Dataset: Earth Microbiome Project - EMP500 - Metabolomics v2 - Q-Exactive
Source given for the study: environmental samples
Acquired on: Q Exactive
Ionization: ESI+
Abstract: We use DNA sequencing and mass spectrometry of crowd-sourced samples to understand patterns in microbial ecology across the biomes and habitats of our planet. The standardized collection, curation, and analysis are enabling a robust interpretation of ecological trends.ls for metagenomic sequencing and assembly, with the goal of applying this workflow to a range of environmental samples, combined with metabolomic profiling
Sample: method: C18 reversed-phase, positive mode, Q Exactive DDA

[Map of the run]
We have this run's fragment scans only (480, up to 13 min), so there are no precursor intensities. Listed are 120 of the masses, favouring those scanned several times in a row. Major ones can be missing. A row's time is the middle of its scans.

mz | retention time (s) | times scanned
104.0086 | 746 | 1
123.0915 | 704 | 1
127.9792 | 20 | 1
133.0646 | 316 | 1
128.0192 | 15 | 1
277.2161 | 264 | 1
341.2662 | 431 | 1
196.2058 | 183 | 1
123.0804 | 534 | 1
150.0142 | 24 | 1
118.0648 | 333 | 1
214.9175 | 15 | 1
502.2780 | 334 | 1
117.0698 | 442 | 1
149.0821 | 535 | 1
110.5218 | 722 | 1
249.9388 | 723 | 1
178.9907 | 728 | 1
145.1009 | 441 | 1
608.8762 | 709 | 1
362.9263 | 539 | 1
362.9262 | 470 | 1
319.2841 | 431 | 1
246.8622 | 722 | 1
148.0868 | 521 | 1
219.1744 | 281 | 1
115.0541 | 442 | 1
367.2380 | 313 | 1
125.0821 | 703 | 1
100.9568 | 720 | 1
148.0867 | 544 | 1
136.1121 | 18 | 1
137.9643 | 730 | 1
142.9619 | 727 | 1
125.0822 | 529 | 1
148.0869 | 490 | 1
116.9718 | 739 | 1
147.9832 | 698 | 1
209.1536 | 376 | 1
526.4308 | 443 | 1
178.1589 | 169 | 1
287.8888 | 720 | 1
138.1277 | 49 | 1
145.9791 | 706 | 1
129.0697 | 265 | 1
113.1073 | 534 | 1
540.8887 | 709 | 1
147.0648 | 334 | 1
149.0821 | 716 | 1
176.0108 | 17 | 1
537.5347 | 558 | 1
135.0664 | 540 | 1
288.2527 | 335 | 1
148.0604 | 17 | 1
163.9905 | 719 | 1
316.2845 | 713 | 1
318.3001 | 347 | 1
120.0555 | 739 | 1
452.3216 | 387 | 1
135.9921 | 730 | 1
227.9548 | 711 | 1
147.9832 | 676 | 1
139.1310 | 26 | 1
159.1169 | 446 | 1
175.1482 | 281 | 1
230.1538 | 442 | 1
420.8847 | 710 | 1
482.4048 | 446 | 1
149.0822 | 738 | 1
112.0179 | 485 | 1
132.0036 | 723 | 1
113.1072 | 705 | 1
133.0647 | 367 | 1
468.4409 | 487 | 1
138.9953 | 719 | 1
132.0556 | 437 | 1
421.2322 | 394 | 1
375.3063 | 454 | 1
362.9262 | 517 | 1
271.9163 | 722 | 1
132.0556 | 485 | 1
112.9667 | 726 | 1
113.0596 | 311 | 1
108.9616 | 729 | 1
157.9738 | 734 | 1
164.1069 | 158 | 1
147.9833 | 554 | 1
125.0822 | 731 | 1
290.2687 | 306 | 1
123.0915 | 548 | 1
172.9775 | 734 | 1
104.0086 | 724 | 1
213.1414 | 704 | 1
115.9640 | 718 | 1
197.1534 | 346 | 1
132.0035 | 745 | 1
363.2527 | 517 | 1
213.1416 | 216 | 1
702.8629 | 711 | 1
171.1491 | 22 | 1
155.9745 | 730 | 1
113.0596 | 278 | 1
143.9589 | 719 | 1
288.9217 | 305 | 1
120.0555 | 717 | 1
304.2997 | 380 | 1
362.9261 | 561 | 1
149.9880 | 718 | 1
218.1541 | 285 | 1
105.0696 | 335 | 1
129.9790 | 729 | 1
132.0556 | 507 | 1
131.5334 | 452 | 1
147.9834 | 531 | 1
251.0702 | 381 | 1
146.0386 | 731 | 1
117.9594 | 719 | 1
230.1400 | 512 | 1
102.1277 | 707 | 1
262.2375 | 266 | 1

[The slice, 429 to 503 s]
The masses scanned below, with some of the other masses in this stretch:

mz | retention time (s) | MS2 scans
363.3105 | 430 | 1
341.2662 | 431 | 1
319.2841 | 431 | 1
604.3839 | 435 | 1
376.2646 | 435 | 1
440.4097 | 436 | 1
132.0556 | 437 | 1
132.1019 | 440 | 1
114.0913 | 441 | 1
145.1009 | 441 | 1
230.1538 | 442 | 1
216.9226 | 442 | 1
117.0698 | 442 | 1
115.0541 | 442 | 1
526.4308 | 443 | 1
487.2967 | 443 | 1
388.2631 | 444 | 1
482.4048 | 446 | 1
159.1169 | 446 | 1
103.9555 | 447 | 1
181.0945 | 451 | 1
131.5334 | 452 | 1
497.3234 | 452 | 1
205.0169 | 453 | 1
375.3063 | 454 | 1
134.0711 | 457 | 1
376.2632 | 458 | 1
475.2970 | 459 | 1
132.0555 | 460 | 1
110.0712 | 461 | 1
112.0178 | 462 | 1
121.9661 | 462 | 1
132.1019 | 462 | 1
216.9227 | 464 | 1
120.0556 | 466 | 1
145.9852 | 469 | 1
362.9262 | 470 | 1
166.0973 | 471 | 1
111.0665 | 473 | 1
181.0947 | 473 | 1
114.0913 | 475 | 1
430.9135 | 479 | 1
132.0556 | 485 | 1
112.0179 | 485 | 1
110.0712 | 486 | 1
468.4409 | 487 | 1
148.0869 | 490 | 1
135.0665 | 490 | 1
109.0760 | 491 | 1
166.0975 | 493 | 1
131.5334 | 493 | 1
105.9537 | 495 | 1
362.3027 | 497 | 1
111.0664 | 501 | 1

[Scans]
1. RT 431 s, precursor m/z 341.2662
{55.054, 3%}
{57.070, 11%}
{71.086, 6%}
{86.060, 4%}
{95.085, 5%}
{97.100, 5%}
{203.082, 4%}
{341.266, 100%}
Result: [M+Na]+ of C18H38O4; probably Triethylene Glycol Monododecyl Ether, CCCCCCCCCCCCOCCOCCOCCO or a near isomer. Confidence 0.72. Class: Organooxygen compounds. Another ion of the same compound would help confirm this.
Annotated peaks: m/z 55.054 C4H7+; m/z 57.070 C4H9+; m/z 71.086 C5H11+; m/z 95.085 C7H11+; m/z 97.100 C7H13+; m/z 341.266 C18H38NaO4+ (precursor)

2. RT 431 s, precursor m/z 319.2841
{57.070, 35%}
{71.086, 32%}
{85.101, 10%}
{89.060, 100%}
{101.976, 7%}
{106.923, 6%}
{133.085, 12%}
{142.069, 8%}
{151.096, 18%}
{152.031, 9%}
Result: Appears at about the same time as scan 1, and the two masses fit one molecule, C18H38O4, as [M+Na]+ there and [M+H]+ here. [M+H]+ of Triethylene Glycol Monododecyl Ether (C18H38O4); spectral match. CCCCCCCCCCCCOCCOCCOCCO Branching and double-bond position are not determined by this spectrum.
Annotated peaks: m/z 57.070 C4H9+; m/z 71.086 C5H11+; m/z 85.101 C6H13+; m/z 151.096 C6H15O4+

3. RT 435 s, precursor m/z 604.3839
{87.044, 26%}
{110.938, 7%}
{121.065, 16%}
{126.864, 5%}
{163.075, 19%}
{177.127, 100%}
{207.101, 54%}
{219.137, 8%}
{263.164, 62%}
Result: [M+NH4]+ of C34H50O8, probably Cc1cc(CCC(=O)OCCOCCOCCOC(=O)CCc2cc(C)c(O)c(C(C)(C)C)c2)cc(C(C)(C)C)c1O. Confidence 0.85. Class: Benzene and substituted derivatives.
Ranked candidates for C34H50O8 [M+NH4]+: Cc1cc(CCC(=O)OCCOCCOCCOC(=O)CCc2cc(C)c(O)c(C(C)(C)C)c2)cc(C(C)(C)C)c1O 85%; none of these 15%
Annotated peaks: m/z 87.044 C4H7O2+; m/z 121.065 C8H9O+; m/z 163.075 C10H11O2+; m/z 177.127 C12H17O+ (piece *Cc1cc(C)c(O)c(C(C)(C)C)c1); m/z 207.101 C12H15O3+; m/z 219.137 C14H19O2+ (piece *C(=O)CCc1cc(C)c(O)c(C(C)(C)C)c1); m/z 263.164 C16H23O3+ (piece *CCOC(=O)CCc1cc(C)c(O)c(C(C)(C)C)c1)

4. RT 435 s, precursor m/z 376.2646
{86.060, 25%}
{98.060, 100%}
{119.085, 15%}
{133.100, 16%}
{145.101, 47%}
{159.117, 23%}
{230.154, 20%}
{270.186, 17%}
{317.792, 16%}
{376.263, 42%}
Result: Low-mass fragments fit 159.117 C12H15+, 145.101 C11H13+, 98.060 C5H8NO+, 86.060 C4H8NO+. Tentative formulas, best first: C26H34NO+, score 0.27. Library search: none.

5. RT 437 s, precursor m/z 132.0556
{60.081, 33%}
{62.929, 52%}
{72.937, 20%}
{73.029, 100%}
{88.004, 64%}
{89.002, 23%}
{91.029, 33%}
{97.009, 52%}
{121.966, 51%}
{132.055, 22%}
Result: Low-mass fragments fit 91.029 C5H3N2+. No confident formula. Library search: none.

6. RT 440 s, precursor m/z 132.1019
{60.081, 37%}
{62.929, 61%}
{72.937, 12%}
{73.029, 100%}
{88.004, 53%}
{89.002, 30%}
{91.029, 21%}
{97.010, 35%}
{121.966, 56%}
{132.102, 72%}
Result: Composition C6H14NO2+; not identified further. Some main peaks are unassigned, so the spectrum may be mixed.

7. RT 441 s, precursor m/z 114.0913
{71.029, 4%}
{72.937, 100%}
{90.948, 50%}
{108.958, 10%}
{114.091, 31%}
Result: Tentative composition C6H12NO+. Some main peaks are unassigned, so the spectrum may be mixed.

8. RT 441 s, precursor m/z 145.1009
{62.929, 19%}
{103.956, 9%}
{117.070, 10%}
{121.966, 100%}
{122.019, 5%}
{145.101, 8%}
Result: Composition C11H13+; not identified further. A better scan would help confirm this. Some main peaks are unassigned, so the spectrum may be mixed.

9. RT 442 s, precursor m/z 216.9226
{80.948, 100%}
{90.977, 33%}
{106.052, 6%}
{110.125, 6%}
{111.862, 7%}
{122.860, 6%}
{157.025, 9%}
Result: Probably not a sample metabolite as such: salt cluster ion, C2H2O4ClNa4+. Confidence 0.97.

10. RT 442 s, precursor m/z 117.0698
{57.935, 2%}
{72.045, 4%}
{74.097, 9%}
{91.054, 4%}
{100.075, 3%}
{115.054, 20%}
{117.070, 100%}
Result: Composition C9H9+; not identified further.

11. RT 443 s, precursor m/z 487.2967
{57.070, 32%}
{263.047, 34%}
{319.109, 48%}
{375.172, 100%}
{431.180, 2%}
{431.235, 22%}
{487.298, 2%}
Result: Tentatively CC(C)(C)c1cc2c(c(C(C)(C)C)c1)OP(=O)(O)Oc1c(cc(C(C)(C)C)cc1C(C)(C)C)C2 (C29H43O4P, [M+H]+). Confidence 0.54. Class: Organic phosphoric acids and derivatives.
Ranked candidates for C29H43O4P [M+H]+: CC(C)(C)c1cc2c(c(C(C)(C)C)c1)OP(=O)(O)Oc1c(cc(C(C)(C)C)cc1C(C)(C)C)C2 54%; CC(C)(C)c1ccc2c(C(C)(C)C)c1Cc1c(C(C)(C)C)ccc(c1C(C)(C)C)OP(=O)(O)O2 4%; COP1(=O)Oc2c(cc(C(C)(C)C)cc2C(C)(C)C)-c2cc(C(C)(C)C)cc(C(C)(C)C)c2O1 4%; CC(C)(C)c1cc2c(c(C(C)(C)C)c1)Cc1c(cc(C(C)(C)C)cc1C(C)(C)C)OP(=O)(O)O2 4%; none of these 34%
Annotated peaks: m/z 57.070 C4H9+; m/z 263.047 C13H12O4P+; m/z 319.109 C17H20O4P+; m/z 375.172 C21H28O4P+; m/z 431.235 C25H36O4P+ loss of C4H8; m/z 487.298 C29H44O4P+ (precursor)

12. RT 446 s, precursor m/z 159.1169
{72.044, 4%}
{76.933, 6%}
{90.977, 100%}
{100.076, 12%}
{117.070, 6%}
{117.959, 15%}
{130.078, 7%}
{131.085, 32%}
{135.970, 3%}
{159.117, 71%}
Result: Composition C12H15+; not identified further. A better scan would help confirm this. Some main peaks are unassigned, so the spectrum may be mixed.

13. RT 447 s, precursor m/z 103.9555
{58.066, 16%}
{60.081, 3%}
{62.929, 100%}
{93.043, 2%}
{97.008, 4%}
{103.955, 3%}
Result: Reads as inorganic or metal-containing ion. A better scan would help confirm this. Confidence 0.78.

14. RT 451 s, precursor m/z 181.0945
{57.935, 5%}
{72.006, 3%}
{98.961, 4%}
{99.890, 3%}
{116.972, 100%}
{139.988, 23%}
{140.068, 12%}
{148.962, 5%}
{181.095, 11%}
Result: Tentative composition C7H14N2NaO2+. Some main peaks are unassigned, so the spectrum may be mixed.

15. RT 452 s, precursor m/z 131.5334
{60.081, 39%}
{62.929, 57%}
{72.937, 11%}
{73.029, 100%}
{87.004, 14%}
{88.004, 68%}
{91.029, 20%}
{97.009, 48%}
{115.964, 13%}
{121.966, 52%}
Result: No confident formula. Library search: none.

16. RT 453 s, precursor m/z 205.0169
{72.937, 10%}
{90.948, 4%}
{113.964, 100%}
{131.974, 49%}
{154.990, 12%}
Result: Reads as inorganic or metal-containing ion. Confidence 0.80.

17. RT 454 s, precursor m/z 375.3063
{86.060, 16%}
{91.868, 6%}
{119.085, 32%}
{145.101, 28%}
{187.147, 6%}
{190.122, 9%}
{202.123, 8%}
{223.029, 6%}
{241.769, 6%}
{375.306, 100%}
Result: Tentative composition C28H39+. A better scan would help confirm this. Confidence 0.68.
Annotated peaks: m/z 119.085 C9H11+; m/z 145.101 C11H13+; m/z 187.147 C14H19+; m/z 375.306 C28H39+ (precursor)

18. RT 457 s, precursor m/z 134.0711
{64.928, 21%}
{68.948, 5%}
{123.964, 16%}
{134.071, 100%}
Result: Composition C7H8N3+; not identified further. A better scan would help confirm this.

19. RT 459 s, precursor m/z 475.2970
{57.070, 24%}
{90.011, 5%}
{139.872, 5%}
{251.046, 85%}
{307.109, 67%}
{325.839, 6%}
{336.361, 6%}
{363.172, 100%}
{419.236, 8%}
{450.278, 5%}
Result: Tentatively bis(2,4-ditert-butylphenyl) hydrogen phosphate, CC(C)(C)c1ccc(OP(=O)(O)Oc2ccc(C(C)(C)C)cc2C(C)(C)C)c(C(C)(C)C)c1 (C28H43O4P, [M+H]+). Confidence 0.58.
Ranked candidates for C28H43O4P [M+H]+: bis(2,4-ditert-butylphenyl) hydrogen phosphate, CC(C)(C)c1ccc(OP(=O)(O)Oc2ccc(C(C)(C)C)cc2C(C)(C)C)c(C(C)(C)C)c1 58%; none of these 42%
Annotated peaks: m/z 57.070 C4H9+; m/z 251.046 C12H12O4P+; m/z 307.109 C16H20O4P+; m/z 363.172 C20H28O4P+; m/z 419.236 C24H36O4P+ loss of C4H8

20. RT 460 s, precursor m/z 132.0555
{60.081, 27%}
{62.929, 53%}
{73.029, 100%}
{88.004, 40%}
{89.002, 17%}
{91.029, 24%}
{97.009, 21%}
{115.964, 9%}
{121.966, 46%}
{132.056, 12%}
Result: Low-mass fragments fit 91.029 C5H3N2+. No confident formula. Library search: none.

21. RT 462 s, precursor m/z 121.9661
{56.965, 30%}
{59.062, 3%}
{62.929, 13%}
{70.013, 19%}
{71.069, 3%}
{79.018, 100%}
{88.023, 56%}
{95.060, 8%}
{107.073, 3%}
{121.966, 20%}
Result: No confident formula. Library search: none.

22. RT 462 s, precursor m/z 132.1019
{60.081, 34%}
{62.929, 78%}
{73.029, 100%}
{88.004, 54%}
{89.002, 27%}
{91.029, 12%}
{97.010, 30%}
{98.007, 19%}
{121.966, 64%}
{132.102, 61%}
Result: C6H14NO2+; most likely C6H14NO2 as [M]+. No structure assigned. Some main peaks are unassigned, so the spectrum may be mixed.

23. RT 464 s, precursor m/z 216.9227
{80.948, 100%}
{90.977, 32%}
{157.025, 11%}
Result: Probably not a sample metabolite as such: salt cluster ion, C2H2O4ClNa4+. Confidence 0.97.

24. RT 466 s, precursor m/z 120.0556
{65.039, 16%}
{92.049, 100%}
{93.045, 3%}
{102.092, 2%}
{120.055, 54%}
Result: Composition C6H6N3+; not identified further.

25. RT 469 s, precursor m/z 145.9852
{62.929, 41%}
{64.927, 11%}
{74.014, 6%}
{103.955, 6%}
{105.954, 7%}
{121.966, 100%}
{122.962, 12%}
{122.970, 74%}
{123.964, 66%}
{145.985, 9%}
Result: Reads as inorganic or metal-containing ion. Confidence 0.80.

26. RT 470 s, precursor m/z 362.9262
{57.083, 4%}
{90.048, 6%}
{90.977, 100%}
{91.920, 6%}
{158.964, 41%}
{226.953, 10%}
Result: Reads as salt cluster ion. Confidence 0.94.

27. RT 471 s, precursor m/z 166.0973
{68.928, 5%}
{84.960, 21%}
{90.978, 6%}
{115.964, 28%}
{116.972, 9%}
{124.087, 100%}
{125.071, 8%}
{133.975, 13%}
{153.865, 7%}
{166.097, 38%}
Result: C8H12N3O+; most likely C8H11N3O as [M+H]+. No structure assigned. Confidence 0.91. Class: Organonitrogen compounds. A better scan would help confirm this.
Annotated peaks: m/z 124.087 C6H10N3+ loss of C2H2O; m/z 125.071 C6H9N2O+ loss of C2H3N; m/z 166.097 C8H12N3O+ (precursor)

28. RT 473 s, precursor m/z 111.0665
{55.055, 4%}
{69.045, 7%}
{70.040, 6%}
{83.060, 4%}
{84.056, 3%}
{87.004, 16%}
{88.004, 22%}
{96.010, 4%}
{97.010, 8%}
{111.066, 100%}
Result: C4H7N4+; most likely C4H6N4 as [M+H]+. No structure assigned.

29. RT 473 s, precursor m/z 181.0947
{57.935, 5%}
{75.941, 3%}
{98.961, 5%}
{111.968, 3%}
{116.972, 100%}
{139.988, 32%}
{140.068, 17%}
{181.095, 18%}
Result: Tentative composition C7H14N2NaO2+. Some main peaks are unassigned, so the spectrum may be mixed.

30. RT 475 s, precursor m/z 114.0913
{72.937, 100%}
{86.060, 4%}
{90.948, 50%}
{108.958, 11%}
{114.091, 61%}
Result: Tentative composition C6H12NO+. Some main peaks are unassigned, so the spectrum may be mixed.

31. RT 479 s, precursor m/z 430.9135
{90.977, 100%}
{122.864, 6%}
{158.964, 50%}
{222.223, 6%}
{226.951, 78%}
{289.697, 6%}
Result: Reads as salt cluster ion. Confidence 0.84.

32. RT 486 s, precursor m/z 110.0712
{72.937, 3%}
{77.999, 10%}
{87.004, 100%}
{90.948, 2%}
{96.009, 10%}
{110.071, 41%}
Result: Tentative composition C5H8N3+. This spectrum alone may not be enough to confirm it. Some main peaks are unassigned, so the spectrum may be mixed.

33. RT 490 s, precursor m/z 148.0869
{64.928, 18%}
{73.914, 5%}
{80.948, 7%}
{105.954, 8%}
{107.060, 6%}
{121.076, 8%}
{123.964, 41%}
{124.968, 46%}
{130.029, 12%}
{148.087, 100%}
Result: Tentative composition C8H10N3+. Some main peaks are unassigned, so the spectrum may be mixed.

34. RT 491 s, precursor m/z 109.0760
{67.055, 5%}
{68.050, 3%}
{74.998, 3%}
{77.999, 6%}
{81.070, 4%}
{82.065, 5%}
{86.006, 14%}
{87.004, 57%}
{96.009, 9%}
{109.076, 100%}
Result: C6H9N2+; most likely C6H8N2 as [M+H]+. No structure assigned.

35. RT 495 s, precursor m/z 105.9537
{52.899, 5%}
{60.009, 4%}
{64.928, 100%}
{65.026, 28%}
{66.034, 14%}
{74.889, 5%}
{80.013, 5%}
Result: No confident formula. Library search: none.

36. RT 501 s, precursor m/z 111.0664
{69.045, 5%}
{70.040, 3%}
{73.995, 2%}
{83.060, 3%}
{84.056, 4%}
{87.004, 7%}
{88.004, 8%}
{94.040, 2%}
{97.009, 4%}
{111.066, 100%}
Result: Composition C4H7N4+; not identified further.

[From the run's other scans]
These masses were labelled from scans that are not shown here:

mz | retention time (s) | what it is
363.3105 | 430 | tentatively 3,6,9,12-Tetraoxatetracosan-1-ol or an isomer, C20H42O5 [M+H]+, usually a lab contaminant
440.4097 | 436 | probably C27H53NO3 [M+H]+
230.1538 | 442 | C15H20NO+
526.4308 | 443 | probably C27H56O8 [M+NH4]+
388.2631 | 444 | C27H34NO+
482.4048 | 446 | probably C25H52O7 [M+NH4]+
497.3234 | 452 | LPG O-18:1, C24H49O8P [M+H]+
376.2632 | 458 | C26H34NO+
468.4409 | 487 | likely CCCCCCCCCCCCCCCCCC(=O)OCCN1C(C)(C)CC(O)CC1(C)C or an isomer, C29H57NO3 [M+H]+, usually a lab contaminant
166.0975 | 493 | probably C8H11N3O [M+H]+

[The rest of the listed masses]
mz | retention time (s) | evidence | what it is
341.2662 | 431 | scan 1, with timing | probably [M+Na]+ of the molecule that gives 319.2841 (putatively Triethylene Glycol Monododecyl Ether or an isomer), usually a lab contaminant
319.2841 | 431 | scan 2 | putatively Triethylene Glycol Monododecyl Ether or an isomer, C18H38O4 [M+H]+, usually a lab contaminant
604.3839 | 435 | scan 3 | likely Cc1cc(CCC(=O)OCCOCCOCCOC(=O)CCc2cc(C)c(O)c(C(C)(C)C)c2)cc(C(C)(C)C)c1O, C34H50O8 [M+NH4]+, usually a lab contaminant
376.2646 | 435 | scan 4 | not assigned
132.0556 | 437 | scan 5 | not assigned
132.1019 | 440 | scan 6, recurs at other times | probably C6H14NO2+ (the spectrum may be mixed) (perhaps background, or a peak's tail)
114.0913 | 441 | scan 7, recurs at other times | tentatively C6H12NO+ (the spectrum may be mixed) (perhaps background, or a peak's tail)
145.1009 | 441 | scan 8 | probably C11H13+ (the spectrum may be mixed)
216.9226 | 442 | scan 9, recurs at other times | probably a salt cluster ion (perhaps background, or a peak's tail)
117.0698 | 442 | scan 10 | probably C9H9+
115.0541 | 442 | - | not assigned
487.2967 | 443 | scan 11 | tentatively CC(C)(C)c1cc2c(c(C(C)(C)C)c1)OP(=O)(O)Oc1c(cc(C(C)(C)C)cc1C(C)(C)C)C2, C29H43O4P [M+H]+, usually a lab contaminant
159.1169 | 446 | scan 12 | probably C12H15+ (the spectrum may be mixed)
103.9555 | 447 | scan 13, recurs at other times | probably an inorganic or metal-containing ion (perhaps background, or a peak's tail)
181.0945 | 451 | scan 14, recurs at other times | tentatively C7H14N2NaO2+ (the spectrum may be mixed) (perhaps background, or a peak's tail)
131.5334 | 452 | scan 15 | not assigned
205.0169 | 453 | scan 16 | probably an inorganic or metal-containing ion
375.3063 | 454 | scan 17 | tentatively C28H39+
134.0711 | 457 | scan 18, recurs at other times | probably C7H8N3+ (perhaps background, or a peak's tail)
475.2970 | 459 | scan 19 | tentatively bis(2,4-ditert-butylphenyl) hydrogen phosphate, C28H43O4P [M+H]+, usually a lab contaminant
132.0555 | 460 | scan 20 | not assigned
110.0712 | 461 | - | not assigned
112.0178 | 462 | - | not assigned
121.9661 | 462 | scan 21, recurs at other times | not assigned (perhaps background, or a peak's tail)
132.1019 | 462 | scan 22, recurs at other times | probably C6H14NO2 [M]+ (the spectrum may be mixed) (perhaps background, or a peak's tail)
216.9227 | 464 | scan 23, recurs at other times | probably a salt cluster ion (perhaps background, or a peak's tail)
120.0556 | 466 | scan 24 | probably C6H6N3+
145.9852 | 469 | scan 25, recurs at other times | probably an inorganic or metal-containing ion (perhaps background, or a peak's tail)
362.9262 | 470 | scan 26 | probably a salt cluster ion
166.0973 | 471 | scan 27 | probably C8H11N3O [M+H]+
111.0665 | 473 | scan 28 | probably C4H6N4 [M+H]+
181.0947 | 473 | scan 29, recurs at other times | tentatively C7H14N2NaO2+ (the spectrum may be mixed) (perhaps background, or a peak's tail)
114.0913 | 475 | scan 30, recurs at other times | tentatively C6H12NO+ (the spectrum may be mixed) (perhaps background, or a peak's tail)
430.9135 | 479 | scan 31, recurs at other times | probably a salt cluster ion (perhaps background, or a peak's tail)
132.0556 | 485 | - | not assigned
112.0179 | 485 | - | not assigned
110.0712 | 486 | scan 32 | tentatively C5H8N3+ (the spectrum may be mixed)
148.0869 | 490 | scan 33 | tentatively C8H10N3+ (the spectrum may be mixed)
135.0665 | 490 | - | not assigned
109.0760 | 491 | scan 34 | probably C6H8N2 [M+H]+
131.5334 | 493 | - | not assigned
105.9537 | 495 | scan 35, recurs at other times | not assigned (perhaps background, or a peak's tail)
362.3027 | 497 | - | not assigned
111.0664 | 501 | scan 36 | probably C4H7N4+

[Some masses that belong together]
- At 431 s, 2 masses probably come from one molecule, putatively Triethylene Glycol Monododecyl Ether or an isomer (C18H38O4), usually a lab contaminant: 319.2841 [M+H]+ and 341.2662 [M+Na]+.